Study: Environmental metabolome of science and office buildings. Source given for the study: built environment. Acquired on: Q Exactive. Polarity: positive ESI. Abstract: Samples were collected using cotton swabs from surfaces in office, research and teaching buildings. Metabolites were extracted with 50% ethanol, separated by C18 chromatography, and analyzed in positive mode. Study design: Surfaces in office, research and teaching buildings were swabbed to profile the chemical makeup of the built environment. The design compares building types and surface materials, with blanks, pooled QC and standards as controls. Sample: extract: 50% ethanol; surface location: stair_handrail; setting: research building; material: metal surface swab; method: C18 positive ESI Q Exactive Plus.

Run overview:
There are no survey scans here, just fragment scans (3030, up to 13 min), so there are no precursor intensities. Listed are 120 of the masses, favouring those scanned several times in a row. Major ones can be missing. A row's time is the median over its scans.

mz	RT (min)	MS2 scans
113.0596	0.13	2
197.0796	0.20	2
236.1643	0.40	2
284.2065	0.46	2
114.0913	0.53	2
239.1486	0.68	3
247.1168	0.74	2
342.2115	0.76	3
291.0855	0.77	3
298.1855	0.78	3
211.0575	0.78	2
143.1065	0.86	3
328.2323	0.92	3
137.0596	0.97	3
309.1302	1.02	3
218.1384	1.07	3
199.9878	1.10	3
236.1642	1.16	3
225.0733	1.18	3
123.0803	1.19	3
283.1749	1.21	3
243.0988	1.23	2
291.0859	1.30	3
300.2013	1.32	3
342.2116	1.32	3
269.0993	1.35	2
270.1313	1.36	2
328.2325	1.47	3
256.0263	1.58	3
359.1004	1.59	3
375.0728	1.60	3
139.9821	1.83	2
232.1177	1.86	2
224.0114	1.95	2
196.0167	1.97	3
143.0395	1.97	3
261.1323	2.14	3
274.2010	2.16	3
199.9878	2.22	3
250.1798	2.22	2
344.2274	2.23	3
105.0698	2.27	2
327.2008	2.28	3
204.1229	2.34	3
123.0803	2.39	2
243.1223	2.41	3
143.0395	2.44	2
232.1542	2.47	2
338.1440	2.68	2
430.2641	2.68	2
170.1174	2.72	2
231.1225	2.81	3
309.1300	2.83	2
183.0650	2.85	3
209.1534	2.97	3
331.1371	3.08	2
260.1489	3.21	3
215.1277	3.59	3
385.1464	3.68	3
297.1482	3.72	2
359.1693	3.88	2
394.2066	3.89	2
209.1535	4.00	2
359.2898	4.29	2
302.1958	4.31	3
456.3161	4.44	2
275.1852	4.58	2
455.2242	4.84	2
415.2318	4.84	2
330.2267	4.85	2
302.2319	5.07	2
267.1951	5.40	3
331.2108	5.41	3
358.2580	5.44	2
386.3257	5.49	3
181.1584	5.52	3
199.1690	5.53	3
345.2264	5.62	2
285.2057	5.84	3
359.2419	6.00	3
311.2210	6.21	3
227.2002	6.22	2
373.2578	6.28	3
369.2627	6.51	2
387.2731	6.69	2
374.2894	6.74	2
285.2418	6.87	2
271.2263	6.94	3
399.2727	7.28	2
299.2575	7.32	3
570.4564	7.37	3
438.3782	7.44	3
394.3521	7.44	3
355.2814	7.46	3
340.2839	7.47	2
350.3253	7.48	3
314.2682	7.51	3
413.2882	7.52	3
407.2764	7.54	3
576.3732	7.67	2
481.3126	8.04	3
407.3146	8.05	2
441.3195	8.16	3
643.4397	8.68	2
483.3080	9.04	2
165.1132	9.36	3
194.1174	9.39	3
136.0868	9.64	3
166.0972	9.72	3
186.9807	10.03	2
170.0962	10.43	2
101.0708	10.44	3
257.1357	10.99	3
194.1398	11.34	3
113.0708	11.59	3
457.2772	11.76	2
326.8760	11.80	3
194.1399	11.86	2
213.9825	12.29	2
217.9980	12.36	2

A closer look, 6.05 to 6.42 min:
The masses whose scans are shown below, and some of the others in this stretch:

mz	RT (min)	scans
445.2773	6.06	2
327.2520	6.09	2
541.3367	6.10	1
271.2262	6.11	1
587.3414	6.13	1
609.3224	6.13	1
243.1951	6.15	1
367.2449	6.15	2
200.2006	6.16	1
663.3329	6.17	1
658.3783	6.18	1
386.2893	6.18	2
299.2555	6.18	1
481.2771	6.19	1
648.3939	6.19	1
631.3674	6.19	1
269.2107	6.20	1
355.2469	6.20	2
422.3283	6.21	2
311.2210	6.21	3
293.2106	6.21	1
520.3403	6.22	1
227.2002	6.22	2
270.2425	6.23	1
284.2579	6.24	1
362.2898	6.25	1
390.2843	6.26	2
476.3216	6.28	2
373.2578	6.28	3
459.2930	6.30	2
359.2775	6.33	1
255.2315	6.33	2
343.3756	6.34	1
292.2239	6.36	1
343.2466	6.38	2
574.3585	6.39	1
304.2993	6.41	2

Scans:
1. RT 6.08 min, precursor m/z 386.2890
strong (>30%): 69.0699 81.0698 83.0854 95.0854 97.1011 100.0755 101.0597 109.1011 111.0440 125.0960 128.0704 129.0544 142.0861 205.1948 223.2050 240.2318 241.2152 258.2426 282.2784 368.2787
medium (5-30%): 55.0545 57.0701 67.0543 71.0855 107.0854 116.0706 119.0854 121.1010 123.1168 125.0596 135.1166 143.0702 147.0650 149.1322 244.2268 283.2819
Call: Neutral losses: H2O to 368.2787, C6H10O4 to 240.2318. Likely formula C21H39NO5 ([M+H]+, ion C21H40NO5+). This scan alone may not settle the call.

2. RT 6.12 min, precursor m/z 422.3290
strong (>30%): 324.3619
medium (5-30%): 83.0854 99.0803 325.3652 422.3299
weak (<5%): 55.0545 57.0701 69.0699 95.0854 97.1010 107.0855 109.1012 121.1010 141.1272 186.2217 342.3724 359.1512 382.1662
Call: Low-mass fragments fit 99.0803 C6H11O+, 83.0854 C6H11+. Ranked ion formulas (unconfirmed): C22H48NO4S+ 0.12.

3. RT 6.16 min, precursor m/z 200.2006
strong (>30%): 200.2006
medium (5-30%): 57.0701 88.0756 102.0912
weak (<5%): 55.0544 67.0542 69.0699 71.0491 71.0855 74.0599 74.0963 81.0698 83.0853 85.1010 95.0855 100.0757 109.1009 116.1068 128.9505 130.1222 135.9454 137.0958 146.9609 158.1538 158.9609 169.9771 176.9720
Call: Neutral losses: C3H6 to 158.1538. Assigned ions: 102.0912 C5H12NO+, 88.0756 C4H10NO+, 57.0701 C4H9+. Likely Dodecanamide, CCCCCCCCCCCC(N)=O or a close isomer (C12H25NO, [M+H]+).

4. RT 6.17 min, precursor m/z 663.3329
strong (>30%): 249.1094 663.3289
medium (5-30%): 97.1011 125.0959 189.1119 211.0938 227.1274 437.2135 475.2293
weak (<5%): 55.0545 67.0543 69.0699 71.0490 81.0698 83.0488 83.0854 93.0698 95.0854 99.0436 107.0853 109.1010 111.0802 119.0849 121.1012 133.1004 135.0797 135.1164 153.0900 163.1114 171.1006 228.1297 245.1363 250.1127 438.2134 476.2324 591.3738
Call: Low-mass fragments fit 125.0959 C8H13O+, 97.1011 C7H13+, 95.0854 C7H11+, 83.0854 C6H11+, 81.0698 C6H9+. Ranked ion formulas (unconfirmed): C33H52NaO12+ 0.12.

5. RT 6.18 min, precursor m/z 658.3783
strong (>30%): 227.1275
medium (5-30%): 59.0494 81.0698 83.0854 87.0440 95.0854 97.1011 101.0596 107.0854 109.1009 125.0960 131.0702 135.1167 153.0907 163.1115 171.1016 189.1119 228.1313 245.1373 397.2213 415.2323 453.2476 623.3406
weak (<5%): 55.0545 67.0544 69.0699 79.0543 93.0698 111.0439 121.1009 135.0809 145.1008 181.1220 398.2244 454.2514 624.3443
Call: Neutral losses: H2O + NH3 to 623.3406. Tentative composition C33H56NO12+. Another ion of the same compound would help confirm this.

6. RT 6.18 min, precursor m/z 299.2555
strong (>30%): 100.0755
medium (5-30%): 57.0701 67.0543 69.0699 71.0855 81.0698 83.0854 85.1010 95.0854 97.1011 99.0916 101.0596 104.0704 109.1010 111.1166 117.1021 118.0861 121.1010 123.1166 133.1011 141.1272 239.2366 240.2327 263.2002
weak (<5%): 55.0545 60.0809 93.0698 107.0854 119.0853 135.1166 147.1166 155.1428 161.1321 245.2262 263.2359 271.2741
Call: Low-mass fragments fit 99.0916 C5H11N2+, 95.0854 C7H11+, 83.0854 C6H11+, 81.0698 C6H9+, 57.0701 C4H9+.

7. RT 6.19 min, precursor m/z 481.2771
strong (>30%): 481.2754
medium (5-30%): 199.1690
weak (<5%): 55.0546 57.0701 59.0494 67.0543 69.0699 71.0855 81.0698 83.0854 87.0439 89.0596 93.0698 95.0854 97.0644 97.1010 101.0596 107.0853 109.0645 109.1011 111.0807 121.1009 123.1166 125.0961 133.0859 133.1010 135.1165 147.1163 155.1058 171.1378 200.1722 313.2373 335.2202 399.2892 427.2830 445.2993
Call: Likely formula C24H42O8 ([M+Na]+, ion C24H42NaO8+). Another ion of the same compound would help confirm this.

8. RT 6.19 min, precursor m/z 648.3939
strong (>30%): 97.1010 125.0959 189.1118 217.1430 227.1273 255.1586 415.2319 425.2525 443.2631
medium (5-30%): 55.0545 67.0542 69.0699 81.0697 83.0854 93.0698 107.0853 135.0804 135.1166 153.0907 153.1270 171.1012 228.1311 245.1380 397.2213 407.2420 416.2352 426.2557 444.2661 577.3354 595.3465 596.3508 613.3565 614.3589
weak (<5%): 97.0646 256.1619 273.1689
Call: Neutral losses: H2O + NH3 to 613.3565. Tentative composition C32H58NO12+.

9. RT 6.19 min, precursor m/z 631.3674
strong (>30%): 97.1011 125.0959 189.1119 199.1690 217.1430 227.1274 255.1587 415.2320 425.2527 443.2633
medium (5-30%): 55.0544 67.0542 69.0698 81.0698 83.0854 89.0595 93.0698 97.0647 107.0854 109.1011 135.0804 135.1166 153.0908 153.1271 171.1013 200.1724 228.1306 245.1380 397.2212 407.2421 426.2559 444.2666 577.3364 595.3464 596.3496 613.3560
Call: Neutral losses: H2O to 613.3560, 2 H2O to 595.3464, 3 H2O to 577.3364. Peaks explained: 443.2633 C23H39O8+, 425.2527 C23H37O7+, 255.1587 C14H23O4+, 227.1274 C12H19O4+, 189.1119 C9H17O4+, 125.0959 C8H13O+. Tentative composition C32H55O12+.

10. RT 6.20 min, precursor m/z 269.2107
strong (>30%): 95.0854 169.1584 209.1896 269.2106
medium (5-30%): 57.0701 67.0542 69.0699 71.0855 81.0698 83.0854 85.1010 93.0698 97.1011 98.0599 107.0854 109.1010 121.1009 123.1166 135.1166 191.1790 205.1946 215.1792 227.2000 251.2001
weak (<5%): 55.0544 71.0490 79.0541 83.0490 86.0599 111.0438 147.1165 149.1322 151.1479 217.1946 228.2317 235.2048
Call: Fragments: 209.1896 C14H25O+, 169.1584 C11H21O+, 95.0854 C7H11+. Composition C16H29O3+; not identified further. May be an in-source fragment.

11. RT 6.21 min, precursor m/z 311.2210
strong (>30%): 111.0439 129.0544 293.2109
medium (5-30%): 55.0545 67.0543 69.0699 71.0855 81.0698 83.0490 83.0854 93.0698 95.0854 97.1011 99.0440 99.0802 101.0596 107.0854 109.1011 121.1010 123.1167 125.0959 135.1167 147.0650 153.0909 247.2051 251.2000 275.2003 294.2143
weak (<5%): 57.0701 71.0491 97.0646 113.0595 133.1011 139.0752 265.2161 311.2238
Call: Peaks explained: 293.2109 C18H29O3+, 129.0544 C6H9O3+, 111.0439 C6H7O2+, 101.0596 C5H9O2+. Composition C18H31O4+; not identified further.

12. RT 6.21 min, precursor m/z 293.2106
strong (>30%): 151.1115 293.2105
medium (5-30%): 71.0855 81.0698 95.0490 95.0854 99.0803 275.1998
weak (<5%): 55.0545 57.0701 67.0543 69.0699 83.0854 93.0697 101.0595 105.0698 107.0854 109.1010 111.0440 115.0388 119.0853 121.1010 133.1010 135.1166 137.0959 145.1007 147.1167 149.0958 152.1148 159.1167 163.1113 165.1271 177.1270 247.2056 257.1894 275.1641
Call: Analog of FA 18:3;O; mass difference -2.0157, -H2. Formula C18H28O3, [M+H]+. The formula is firmer than the structure.

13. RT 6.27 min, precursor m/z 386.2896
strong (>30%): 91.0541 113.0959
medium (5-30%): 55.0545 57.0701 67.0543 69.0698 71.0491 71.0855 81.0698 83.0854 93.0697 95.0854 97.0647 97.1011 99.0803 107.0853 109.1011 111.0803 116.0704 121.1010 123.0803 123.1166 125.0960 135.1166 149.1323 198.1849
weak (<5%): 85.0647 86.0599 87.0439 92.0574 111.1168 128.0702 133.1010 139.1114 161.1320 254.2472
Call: Likely formula C21H39NO5 ([M+H]+, ion C21H40NO5+). This scan alone may not settle the call.

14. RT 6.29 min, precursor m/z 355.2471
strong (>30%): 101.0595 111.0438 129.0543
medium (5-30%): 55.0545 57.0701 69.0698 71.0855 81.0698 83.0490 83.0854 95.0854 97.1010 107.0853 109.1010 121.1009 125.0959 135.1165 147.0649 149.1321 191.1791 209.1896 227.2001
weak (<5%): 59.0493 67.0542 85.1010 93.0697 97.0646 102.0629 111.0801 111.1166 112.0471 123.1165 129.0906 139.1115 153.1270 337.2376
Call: Peaks explained: 147.0649 C6H11O4+, 129.0543 C6H9O3+, 111.0438 C6H7O2+, 101.0595 C5H9O2+. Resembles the [M+H-H2O]+ spectrum of 6,15-diketo-13,14-dihydroprostaglandinf1alpha (CCCCCC(=O)CCC1C(O)CC(O)C1CC(=O)CCCCC(=O)O, m/z 353.2323); the precursor differs by +H2. Ion formula C20H35O5+. The scaffold is a hypothesis.

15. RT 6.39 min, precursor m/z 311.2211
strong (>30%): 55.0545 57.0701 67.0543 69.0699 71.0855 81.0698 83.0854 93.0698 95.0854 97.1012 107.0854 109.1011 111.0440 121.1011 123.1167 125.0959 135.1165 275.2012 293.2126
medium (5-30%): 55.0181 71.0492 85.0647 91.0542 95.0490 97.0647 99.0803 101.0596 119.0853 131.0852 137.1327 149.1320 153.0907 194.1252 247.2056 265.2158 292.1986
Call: Fragments: 95.0854 C7H11+, 81.0698 C6H9+. Composition C18H31O4+; not identified further.

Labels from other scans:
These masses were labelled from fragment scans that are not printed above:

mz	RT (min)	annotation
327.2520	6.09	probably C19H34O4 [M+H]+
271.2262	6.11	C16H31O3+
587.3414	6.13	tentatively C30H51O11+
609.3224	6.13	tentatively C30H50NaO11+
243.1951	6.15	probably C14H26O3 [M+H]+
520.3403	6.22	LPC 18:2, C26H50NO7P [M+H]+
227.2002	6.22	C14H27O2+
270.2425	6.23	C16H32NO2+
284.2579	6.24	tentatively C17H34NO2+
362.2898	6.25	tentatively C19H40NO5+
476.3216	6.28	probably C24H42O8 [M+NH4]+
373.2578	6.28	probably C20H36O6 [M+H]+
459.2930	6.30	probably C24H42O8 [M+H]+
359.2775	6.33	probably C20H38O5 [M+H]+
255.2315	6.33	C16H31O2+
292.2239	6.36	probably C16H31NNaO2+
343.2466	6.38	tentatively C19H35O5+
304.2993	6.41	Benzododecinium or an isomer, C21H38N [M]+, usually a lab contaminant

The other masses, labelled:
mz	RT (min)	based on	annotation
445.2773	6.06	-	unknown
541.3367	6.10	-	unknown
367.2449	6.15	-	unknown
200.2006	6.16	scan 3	likely Dodecanamide or an isomer, C12H25NO [M+H]+, usually a lab contaminant
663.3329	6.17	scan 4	unknown
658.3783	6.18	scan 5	tentatively C33H56NO12+
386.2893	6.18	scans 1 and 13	probably C21H39NO5 [M+H]+
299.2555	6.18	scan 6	unknown
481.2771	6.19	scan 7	probably C24H42O8 [M+Na]+
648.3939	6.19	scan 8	tentatively C32H58NO12+
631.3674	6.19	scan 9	tentatively C32H55O12+
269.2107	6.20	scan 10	C16H29O3+
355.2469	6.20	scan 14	C20H35O5+
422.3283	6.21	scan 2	unknown
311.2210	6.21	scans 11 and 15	C18H31O4+
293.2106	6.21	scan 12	probably C18H28O3 [M+H]+
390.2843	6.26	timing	probably [M+NH4]+ of the molecule that gives 373.2578 (C20H36O6)
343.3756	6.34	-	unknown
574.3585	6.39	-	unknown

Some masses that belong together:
- At 6.28 min, 2 masses probably come from one molecule, C20H36O6: 373.2578 [M+H]+ and 390.2843 [M+NH4]+.